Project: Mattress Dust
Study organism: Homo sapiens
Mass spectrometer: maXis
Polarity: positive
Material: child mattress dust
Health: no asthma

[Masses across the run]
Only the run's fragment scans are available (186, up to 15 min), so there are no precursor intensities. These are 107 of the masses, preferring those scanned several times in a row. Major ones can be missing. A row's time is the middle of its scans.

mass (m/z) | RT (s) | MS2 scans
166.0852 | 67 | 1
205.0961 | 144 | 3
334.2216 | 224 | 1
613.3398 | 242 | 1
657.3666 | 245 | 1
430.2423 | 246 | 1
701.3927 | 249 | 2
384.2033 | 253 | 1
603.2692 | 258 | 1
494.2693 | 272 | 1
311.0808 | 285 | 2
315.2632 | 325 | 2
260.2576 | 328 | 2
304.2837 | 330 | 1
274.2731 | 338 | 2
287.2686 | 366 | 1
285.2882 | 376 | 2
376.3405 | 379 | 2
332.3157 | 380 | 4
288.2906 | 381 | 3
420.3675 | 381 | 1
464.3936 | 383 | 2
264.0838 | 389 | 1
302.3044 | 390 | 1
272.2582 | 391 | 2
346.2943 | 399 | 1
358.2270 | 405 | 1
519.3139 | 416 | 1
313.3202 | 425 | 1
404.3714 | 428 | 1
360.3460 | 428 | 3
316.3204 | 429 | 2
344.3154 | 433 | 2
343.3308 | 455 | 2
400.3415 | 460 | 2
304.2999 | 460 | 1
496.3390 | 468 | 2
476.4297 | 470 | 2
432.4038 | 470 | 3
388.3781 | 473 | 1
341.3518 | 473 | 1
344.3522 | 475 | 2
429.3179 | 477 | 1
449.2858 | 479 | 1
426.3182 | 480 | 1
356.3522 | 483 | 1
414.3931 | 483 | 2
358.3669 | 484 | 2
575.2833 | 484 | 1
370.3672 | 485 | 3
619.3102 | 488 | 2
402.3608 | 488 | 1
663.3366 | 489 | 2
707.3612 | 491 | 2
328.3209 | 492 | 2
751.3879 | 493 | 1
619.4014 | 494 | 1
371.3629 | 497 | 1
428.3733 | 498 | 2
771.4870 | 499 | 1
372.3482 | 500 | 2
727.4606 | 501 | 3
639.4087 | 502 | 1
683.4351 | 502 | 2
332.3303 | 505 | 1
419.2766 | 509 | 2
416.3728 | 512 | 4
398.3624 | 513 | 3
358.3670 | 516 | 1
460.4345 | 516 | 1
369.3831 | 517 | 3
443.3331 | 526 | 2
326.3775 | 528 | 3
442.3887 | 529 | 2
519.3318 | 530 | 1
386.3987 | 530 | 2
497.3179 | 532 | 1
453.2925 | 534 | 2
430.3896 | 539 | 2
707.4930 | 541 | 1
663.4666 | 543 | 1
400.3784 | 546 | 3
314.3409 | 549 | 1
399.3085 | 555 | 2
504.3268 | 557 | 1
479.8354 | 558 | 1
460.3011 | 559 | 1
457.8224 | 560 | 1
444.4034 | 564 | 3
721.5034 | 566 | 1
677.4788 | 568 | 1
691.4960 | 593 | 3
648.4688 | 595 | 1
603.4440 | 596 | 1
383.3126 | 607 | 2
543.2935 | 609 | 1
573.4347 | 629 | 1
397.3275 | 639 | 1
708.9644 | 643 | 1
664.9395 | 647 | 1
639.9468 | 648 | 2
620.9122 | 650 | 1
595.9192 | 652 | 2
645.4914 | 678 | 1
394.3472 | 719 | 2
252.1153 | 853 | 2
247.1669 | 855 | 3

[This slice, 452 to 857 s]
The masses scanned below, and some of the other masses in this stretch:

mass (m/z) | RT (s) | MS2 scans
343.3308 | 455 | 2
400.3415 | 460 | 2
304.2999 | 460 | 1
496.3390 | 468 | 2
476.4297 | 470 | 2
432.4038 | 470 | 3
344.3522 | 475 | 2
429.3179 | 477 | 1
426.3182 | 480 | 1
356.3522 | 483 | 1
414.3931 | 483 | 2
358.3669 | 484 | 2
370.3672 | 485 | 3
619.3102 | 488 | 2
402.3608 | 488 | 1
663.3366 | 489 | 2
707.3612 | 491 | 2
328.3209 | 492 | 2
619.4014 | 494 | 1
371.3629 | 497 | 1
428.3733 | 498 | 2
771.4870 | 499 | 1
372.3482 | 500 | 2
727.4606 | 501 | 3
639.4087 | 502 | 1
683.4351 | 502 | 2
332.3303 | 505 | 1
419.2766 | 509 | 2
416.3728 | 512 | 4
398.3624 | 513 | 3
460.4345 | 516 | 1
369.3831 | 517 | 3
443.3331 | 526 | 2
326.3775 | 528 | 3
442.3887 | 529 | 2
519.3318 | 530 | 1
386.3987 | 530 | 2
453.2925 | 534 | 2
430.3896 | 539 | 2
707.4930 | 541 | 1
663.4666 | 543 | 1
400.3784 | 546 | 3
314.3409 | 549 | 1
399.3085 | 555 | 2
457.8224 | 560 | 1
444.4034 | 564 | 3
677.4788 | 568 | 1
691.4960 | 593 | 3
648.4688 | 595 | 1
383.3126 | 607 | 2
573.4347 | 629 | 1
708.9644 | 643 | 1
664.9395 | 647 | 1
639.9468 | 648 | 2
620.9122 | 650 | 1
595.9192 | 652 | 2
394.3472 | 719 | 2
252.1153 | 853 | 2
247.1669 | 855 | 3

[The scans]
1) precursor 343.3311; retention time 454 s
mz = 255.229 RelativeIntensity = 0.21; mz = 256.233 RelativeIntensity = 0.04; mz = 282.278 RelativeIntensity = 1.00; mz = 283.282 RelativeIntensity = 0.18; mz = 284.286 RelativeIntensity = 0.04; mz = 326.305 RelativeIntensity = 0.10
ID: Likely formula C20H42N2O2 ([M+H]+, ion C20H43N2O2+). Confidence 0.99.
Peaks:
- 255.229 C16H31O2+ (loss of C4H12N2)
- 282.278 C18H36NO+ (loss of C2H7NO)
- 326.305 C20H40NO2+ (loss of NH3)

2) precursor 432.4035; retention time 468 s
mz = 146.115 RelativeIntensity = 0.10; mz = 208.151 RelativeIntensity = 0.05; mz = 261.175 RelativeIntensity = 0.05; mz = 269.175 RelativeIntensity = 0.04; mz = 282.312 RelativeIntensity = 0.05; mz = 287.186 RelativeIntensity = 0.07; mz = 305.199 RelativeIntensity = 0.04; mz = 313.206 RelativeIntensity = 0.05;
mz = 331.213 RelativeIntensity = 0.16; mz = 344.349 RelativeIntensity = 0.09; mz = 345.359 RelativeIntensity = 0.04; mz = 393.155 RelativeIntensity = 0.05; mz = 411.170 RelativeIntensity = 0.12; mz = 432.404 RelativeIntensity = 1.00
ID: Ion formula C25H54NO4+; adduct and structure open. This scan alone may not settle the call.

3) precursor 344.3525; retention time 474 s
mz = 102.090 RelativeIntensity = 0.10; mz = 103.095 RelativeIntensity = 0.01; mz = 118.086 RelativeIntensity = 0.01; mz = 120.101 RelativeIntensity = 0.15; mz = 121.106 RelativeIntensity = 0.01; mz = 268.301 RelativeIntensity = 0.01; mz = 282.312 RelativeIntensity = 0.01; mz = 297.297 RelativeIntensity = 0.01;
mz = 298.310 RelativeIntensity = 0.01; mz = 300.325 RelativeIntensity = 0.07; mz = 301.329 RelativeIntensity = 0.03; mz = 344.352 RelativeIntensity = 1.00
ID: [M]+ of C21H46NO2; a weak lead is hexadecyl-bis(2-hydroxyethyl)-methylazanium, CCCCCCCCCCCCCCCC[N+](C)(CCO)CCO or something close to it. Confidence 0.66. Likely class: Organonitrogen compounds.
Peaks:
- 102.090 C5H12NO+
- 118.086 C5H12NO2+
- 120.101 C5H14NO2+
- 268.301 C18H38N+ (loss of C3H8O2)
- 282.312 C19H40N+ (loss of C2H6O2)
- 298.310 C19H40NO+ (loss of C2H6O)
- 300.325 C19H42NO+ (loss of C2H4O)
- 344.352 C21H46NO2+ (precursor)

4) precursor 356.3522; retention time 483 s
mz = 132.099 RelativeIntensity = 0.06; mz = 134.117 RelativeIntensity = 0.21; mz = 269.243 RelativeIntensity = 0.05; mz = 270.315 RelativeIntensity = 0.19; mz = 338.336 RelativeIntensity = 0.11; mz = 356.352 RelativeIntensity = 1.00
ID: [M+H]+ of C22H45NO2; a weak lead is 3-hydroxy-N-octadecylbutanamide, CCCCCCCCCCCCCCCCCCNC(=O)CC(C)O or something close to it. Confidence 0.55. Likely class: Fatty Acyls.
Peaks:
- 134.117 C6H16NO2+
- 270.315 C18H40N+ (loss of C4H6O2)
- 356.352 C22H46NO2+ (precursor)

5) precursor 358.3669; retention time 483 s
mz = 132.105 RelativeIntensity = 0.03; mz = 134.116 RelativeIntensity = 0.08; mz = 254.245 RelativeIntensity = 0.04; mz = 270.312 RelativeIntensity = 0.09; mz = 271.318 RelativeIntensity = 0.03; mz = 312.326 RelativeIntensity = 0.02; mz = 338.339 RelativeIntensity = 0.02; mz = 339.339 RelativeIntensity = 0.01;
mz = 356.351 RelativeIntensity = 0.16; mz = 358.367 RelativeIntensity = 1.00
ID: Best ion formula, uncertain: C22H48NO2+.

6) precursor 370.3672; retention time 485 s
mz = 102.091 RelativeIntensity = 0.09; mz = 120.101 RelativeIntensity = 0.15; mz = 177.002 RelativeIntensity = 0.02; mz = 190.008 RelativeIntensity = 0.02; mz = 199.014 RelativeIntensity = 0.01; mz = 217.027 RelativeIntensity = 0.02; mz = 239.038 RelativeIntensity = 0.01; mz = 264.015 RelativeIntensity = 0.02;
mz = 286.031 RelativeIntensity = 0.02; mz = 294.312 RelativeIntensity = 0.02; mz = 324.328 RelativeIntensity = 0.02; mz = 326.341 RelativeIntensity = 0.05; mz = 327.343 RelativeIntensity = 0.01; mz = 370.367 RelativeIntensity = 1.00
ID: [M]+ of C23H48NO2; a weak lead is bis(2-hydroxyethyl)-methyl-[(Z)-octadec-9-enyl]azanium, CCCCCCCCC=CCCCCCCCC[N+](C)(CCO)CCO or something close to it. Confidence 0.54.
Peaks:
- 102.091 C5H12NO+
- 120.101 C5H14NO2+
- 294.312 C20H40N+ (loss of C3H8O2)
- 324.328 C21H42NO+ (loss of C2H6O)
- 326.341 C21H44NO+ (loss of C2H4O)
- 370.367 C23H48NO2+ (precursor)

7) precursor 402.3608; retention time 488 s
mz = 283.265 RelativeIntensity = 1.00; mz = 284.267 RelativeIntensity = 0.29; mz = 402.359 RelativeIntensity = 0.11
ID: Best ion formula, uncertain: C23H48NO4+. Confidence 0.63.
Ranked candidates for C23H48NO4 [M]+:
- 2-hexadecanoyloxyethyl-bis(2-hydroxyethyl)-methylazanium, CCCCCCCCCCCCCCCC(=O)OCC[N+](C)(CCO)CCO: 47%
- other: 53%
Peaks:
- 283.265 C18H35O2+
- 402.359 C23H48NO4+ (precursor)

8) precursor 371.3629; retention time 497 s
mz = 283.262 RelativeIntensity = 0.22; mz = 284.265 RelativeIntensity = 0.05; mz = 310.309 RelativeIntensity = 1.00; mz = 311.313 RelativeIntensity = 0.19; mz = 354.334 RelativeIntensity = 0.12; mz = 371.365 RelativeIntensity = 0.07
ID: Likely formula C22H46N2O2 ([M+H]+, ion C22H47N2O2+). Confidence 0.99.
Peaks:
- 283.262 C18H35O2+ (loss of C4H12N2)
- 310.309 C20H40NO+ (loss of C2H7NO)
- 354.334 C22H44NO2+ (loss of NH3)
- 371.365 C22H47N2O2+ (precursor)

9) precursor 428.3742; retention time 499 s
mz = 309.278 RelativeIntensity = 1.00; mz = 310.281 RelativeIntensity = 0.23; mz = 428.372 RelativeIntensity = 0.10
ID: [M]+ of C25H50NO4; a weak lead is CCCCCCCCC=CCCCCCCCC(=O)OCC[N+](C)(CCO)CCO or something close to it. Confidence 0.59.
Peaks:
- 309.278 C20H37O2+
- 428.372 C25H50NO4+ (precursor)

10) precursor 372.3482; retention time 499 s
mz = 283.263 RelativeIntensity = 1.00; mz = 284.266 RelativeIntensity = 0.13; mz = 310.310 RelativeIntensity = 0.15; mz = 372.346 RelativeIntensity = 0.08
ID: Likely formula C22H45NO3 ([M+H]+, ion C22H46NO3+). Confidence 0.82.
Ranked candidates for C22H46NO3 [M]+:
- 2-hexadecanoyloxyethyl-(2-hydroxyethyl)-dimethylazanium, CCCCCCCCCCCCCCCC(=O)OCC[N+](C)(C)CCO: 11%
- other: 89%
Peaks:
- 283.263 C18H35O2+ (loss of C4H11NO)
- 310.310 C20H40NO+ (loss of C2H6O2)
- 372.346 C22H46NO3+ (precursor)

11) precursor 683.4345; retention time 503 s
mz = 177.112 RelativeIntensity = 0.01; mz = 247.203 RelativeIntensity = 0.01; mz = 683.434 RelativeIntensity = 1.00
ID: [M+H]+ of C37H62O11, probably Dereplicator Identification - 26-deoxylaidlomycin, CCC(=O)OC(C(C)C(=O)O)C(C)C1OC2(CCC(C)(C3CCC(C)(C4OC(C5OC(C)(O)C(C)CC5C)CC4C)O3)O2)CC(O)C1C. This scan alone may not settle the call. Confidence 0.75.
Ranked candidates for C37H62O11 [M+H]+:
- Dereplicator Identification - 26-deoxylaidlomycin, CCC(=O)OC(C(C)C(=O)O)C(C)C1OC2(CCC(C)(C3CCC(C)(C4OC(C5OC(C)(O)C(C)CC5C)CC4C)O3)O2)CC(O)C1C: 75%
- other: 25%
Peaks:
- 247.203 C17H27O+
- 683.434 C37H63O11+ (precursor)

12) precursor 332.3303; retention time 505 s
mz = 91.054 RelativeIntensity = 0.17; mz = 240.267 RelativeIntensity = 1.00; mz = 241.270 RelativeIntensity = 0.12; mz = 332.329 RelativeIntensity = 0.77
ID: [M]+ of C23H42N; a weak lead is dodecyl-[(4-ethylphenyl)methyl]-dimethylazanium, CCCCCCCCCCCC[N+](C)(C)Cc1ccc(CC)cc1 or something close to it. This scan alone may not settle the call. Confidence 0.54.
Peaks:
- 91.054 C7H7+
- 240.267 C16H34N+ (loss of C7H8)
- 332.329 C23H42N+ (precursor)

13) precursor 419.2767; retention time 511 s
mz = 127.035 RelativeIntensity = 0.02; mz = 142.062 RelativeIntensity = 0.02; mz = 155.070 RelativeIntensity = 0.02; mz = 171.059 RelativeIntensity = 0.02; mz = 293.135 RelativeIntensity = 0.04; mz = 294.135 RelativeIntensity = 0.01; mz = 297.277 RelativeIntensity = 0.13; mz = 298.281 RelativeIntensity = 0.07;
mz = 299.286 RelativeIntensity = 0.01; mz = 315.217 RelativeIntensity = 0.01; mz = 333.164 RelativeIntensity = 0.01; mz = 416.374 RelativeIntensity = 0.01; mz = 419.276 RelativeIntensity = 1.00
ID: Best ion formula, uncertain: C23H40NaO5+. Another ion of the same compound would help confirm this. Confidence 0.73.
Peaks:
- 127.035 C4H8NaO3+
- 155.070 C8H11O3+
- 293.135 C14H22NaO5+
- 297.277 C19H37O2+
- 333.164 C17H26NaO5+ (loss of C6H14)
- 419.276 C23H40NaO5+ (precursor)

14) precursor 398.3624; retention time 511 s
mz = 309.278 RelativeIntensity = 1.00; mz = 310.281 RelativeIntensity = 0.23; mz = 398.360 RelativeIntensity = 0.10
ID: [M]+ of C24H48NO3; a weak lead is CCCCCCCCC=CCCCCCCCC(=O)OCC[N+](C)(C)CCO or something close to it. Confidence 0.58. Likely class: Fatty Acyls.
Peaks:
- 309.278 C20H37O2+ (loss of C4H11NO)
- 398.360 C24H48NO3+ (precursor)

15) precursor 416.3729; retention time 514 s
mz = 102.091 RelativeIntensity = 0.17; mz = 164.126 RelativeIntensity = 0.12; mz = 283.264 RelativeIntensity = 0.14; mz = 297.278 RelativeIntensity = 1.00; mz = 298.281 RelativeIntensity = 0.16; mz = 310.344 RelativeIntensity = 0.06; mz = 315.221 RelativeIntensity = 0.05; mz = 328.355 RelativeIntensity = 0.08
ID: Best ion formula, uncertain: C24H50NO4+. Confidence 0.75.
Ranked candidates for C24H50NO4 [M]+:
- CCCCCCCCCCCCCCCCC(=O)OCC[N+](C)(CCO)CCO (in silico): 11%
- other: 89%
Peaks:
- 102.091 C5H12NO+
- 283.264 C18H35O2+
- 297.278 C19H37O2+
- 310.344 C21H44N+
- 328.355 C21H46NO+ (loss of C3H4O3)

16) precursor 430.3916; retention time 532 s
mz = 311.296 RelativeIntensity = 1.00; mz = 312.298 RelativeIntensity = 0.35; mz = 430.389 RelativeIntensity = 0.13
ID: [M]+ of C25H52NO4; a weak lead is bis(2-hydroxyethyl)-methyl-(2-octadecanoyloxyethyl)azanium, CCCCCCCCCCCCCCCCCC(=O)OCC[N+](C)(CCO)CCO or something close to it. Confidence 0.62.
Peaks:
- 311.296 C20H39O2+
- 430.389 C25H52NO4+ (precursor)

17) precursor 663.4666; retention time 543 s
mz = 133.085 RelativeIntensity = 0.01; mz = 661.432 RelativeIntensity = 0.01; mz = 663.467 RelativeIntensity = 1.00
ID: Best ion formula, uncertain: C33H68NaO11+. Another ion of the same compound would help confirm this. Confidence 0.71.
Peaks:
- 133.085 C6H13O3+
- 663.467 C33H68NaO11+ (precursor)

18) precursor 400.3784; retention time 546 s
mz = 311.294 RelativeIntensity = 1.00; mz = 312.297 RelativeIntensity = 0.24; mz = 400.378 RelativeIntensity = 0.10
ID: [M]+ of C24H50NO3; a weak lead is 2-hydroxyethyl-dimethyl-(2-octadecanoyloxyethyl)azanium, CCCCCCCCCCCCCCCCCC(=O)OCC[N+](C)(C)CCO or something close to it. Confidence 0.59.
Peaks:
- 311.294 C20H39O2+ (loss of C4H11NO)
- 400.378 C24H50NO3+ (precursor)

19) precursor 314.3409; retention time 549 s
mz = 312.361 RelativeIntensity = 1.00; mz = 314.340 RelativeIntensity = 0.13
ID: Ion formula C20H44NO+; adduct and structure open. This scan alone may not settle the call. Much of the strong signal is not assigned to this ion.

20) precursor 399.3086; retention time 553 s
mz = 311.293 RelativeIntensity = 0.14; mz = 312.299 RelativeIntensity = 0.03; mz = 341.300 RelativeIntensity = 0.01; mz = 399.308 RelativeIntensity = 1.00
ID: [M+Na]+ of C21H44O5; a weak lead is 2-[2-[2-(2-tridecan-7-yloxyethoxy)ethoxy]ethoxy]ethanol, CCCCCCC(CCCCCC)OCCOCCOCCOCCO or something close to it. Confidence 0.52. Likely class: Organooxygen compounds. Another ion of the same compound would help confirm this.
Peaks:
- 311.293 C20H39O2+
- 399.308 C21H44NaO5+ (precursor)

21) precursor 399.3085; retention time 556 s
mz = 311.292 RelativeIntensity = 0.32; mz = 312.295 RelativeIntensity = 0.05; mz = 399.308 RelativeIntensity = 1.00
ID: [M+Na]+ of C21H44O5; a weak lead is 2-[2-[2-(2-tridecan-7-yloxyethoxy)ethoxy]ethoxy]ethanol, CCCCCCC(CCCCCC)OCCOCCOCCOCCO or something close to it. Confidence 0.52. Likely class: Organooxygen compounds. Another ion of the same compound would help confirm this.
Peaks:
- 311.292 C20H39O2+
- 399.308 C21H44NaO5+ (precursor)

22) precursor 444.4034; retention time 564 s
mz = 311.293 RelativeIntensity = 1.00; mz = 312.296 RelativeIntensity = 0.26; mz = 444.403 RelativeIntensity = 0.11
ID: Best ion formula, uncertain: C26H54NO4+. Confidence 0.68.
Ranked candidates for C26H54NO4 [M]+:
- CCCCCCCCCCCCCCCCCC(=O)OCC[N+](C)(C)CCOCCO (in silico): 11%
- other: 89%
Peaks:
- 311.293 C20H39O2+
- 444.403 C26H54NO4+ (precursor)

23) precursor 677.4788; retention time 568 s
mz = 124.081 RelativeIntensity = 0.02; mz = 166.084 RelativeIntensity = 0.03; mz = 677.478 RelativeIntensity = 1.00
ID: [M+Na]+ of C34H70O11; a weak lead is CCCCCCCCCCCCCCOCCOCCOCCOCCOCCOCCOCCOCCOCCOCCO or something close to it. Confidence 0.50. Likely class: Organooxygen compounds. Another ion of the same compound would help confirm this.

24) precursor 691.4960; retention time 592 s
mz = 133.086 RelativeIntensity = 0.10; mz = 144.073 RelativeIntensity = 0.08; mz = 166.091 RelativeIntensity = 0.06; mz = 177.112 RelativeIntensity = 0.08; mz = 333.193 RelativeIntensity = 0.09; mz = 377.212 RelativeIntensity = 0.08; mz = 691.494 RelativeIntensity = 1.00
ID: Likely formula C35H72O11 ([M+Na]+, ion C35H72NaO11+). Confidence 0.80. Likely class: Organooxygen compounds.
Ranked candidates for C35H72O11 [M+Na]+:
- CCCCCCCCCCCCCCCOCCOCCOCCOCCOCCOCCOCCOCCOCCOCCO: 45%
- CCCCCCCCCCCCCOCCOCCOCCOCCOCCOCCOCCOCCOCCOCCOCC: 9%
- CCCCCCCCCCCCOCC(C)OCC(C)OCC(C)OCCOCCOCCOCCOCCOCCOCCO: 5%
- other: 41%
Peaks:
- 133.086 C6H13O3+
- 177.112 C8H17O4+
- 333.193 C16H29O7+
- 691.494 C35H72NaO11+ (precursor)

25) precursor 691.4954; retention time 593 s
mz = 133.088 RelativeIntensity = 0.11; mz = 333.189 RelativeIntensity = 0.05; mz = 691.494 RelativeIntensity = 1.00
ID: Best ion formula, uncertain: C35H72NaO11+. Another ion of the same compound would help confirm this.

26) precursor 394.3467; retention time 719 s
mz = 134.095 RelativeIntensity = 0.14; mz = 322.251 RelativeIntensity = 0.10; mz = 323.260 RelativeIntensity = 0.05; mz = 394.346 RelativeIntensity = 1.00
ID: Tentatively DODPA, CC(C)(C)CC(C)(C)c1ccc(Nc2ccc(C(C)(C)CC(C)(C)C)cc2)cc1 (C28H43N, [M+H]+). Confidence 0.70. Likely class: Benzene and substituted derivatives.
Ranked candidates for C28H43N [M+H]+:
- DODPA, CC(C)(C)CC(C)(C)c1ccc(Nc2ccc(C(C)(C)CC(C)(C)C)cc2)cc1: 70%
- CCCCCC(C)(C)c1ccc(Nc2ccc(C(C)(C)CCCCC)cc2)cc1: 12%
- CCC(C)(C)C(C)(C)c1ccc(Nc2ccc(C(C)(C)C(C)(C)CC)cc2)cc1: 4%
- other: 14%
Peaks:
- 134.095 C9H12N+
- 322.251 C23H32N+ (loss of C5H12)
- 394.346 C28H44N+ (precursor)

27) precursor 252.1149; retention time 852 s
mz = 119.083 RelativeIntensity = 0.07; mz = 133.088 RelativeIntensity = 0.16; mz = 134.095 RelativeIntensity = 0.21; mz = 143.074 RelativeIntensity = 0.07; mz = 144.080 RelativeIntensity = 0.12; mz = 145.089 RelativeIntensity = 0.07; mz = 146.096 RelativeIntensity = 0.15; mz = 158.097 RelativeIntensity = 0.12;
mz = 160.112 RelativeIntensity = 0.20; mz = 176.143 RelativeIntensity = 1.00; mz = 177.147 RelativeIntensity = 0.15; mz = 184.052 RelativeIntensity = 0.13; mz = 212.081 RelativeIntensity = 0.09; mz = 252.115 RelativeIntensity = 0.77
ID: Precursor loses C5H8 to 184.052. Ranked ion formulas (unconfirmed): C14H19ClNO+, score 0.35.

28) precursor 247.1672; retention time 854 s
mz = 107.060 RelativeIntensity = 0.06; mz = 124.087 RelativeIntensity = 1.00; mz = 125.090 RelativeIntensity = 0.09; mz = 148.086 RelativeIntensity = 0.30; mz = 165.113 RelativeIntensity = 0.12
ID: Best ion formula, uncertain: C12H19N6+. Confidence 0.74.
Peaks:
- 107.060 C6H7N2+
- 124.087 C6H10N3+
- 148.086 C8H10N3+ (loss of C4H9N3)
- 165.113 C8H13N4+ (loss of C4H6N2)

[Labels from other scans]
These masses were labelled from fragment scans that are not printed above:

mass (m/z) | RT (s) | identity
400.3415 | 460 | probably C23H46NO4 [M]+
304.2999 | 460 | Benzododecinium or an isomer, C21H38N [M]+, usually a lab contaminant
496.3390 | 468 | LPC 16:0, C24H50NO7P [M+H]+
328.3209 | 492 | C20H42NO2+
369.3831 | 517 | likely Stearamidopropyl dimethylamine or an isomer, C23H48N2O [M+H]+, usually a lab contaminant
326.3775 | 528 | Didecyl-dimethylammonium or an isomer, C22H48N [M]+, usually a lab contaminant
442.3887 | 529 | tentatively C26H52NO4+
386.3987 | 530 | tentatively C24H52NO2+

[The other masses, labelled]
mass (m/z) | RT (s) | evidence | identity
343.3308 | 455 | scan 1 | probably C20H42N2O2 [M+H]+
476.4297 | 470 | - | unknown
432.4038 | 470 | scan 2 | probably C25H54NO4+
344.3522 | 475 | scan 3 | tentatively hexadecyl-bis(2-hydroxyethyl)-methylazanium or an isomer, C21H46NO2 [M]+, usually a lab contaminant
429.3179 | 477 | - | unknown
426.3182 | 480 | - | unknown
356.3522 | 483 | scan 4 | tentatively 3-hydroxy-N-octadecylbutanamide or an isomer, C22H45NO2 [M+H]+
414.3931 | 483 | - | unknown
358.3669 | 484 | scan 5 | tentatively C22H48NO2+
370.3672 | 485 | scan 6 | tentatively bis(2-hydroxyethyl)-methyl-[(Z)-octadec-9-enyl]azanium or an isomer, C23H48NO2 [M]+, usually a lab contaminant
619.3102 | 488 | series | probably a PEG-type polymer or detergent, one of a series 44.026 Da apart in neutral mass
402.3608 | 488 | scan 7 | tentatively C23H48NO4+
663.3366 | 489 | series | probably a PEG-type polymer or detergent, one of a series 44.026 Da apart in neutral mass
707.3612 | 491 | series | probably a PEG-type polymer or detergent, one of a series 44.026 Da apart in neutral mass
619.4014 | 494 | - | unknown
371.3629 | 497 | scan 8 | probably C22H46N2O2 [M+H]+
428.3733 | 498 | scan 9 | tentatively CCCCCCCCC=CCCCCCCCC(=O)OCC[N+](C)(CCO)CCO or an isomer, C25H50NO4 [M]+, usually a lab contaminant
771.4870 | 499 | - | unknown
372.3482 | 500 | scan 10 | probably C22H45NO3 [M+H]+
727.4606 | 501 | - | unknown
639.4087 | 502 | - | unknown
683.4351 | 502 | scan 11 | likely Dereplicator Identification - 26-deoxylaidlomycin, C37H62O11 [M+H]+
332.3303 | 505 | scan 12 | tentatively dodecyl-[(4-ethylphenyl)methyl]-dimethylazanium or an isomer, C23H42N [M]+, usually a lab contaminant
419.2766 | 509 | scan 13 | tentatively C23H40NaO5+
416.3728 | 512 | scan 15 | tentatively C24H50NO4+
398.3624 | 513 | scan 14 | tentatively CCCCCCCCC=CCCCCCCCC(=O)OCC[N+](C)(C)CCO or an isomer, C24H48NO3 [M]+, usually a lab contaminant
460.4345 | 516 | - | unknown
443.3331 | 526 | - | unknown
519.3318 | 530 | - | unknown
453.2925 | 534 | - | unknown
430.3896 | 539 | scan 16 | tentatively bis(2-hydroxyethyl)-methyl-(2-octadecanoyloxyethyl)azanium or an isomer, C25H52NO4 [M]+, usually a lab contaminant
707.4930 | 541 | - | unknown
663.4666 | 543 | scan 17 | tentatively C33H68NaO11+
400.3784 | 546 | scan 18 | tentatively 2-hydroxyethyl-dimethyl-(2-octadecanoyloxyethyl)azanium or an isomer, C24H50NO3 [M]+, usually a lab contaminant
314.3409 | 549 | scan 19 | probably C20H44NO+ (the spectrum may be mixed)
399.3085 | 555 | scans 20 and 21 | tentatively 2-[2-[2-(2-tridecan-7-yloxyethoxy)ethoxy]ethoxy]ethanol or an isomer, C21H44O5 [M+Na]+, usually a lab contaminant
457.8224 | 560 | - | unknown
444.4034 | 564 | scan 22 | tentatively C26H54NO4+
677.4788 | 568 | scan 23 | tentatively CCCCCCCCCCCCCCOCCOCCOCCOCCOCCOCCOCCOCCOCCOCCO or an isomer, C34H70O11 [M+Na]+, usually a lab contaminant
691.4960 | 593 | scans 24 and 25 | probably C35H72O11 [M+Na]+
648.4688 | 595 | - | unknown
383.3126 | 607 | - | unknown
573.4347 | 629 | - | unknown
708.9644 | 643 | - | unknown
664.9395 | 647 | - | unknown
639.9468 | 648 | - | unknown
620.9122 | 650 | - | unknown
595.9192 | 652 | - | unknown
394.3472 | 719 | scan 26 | tentatively DODPA, C28H43N [M+H]+, usually a lab contaminant
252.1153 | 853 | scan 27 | unknown
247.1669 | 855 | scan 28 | tentatively C12H19N6+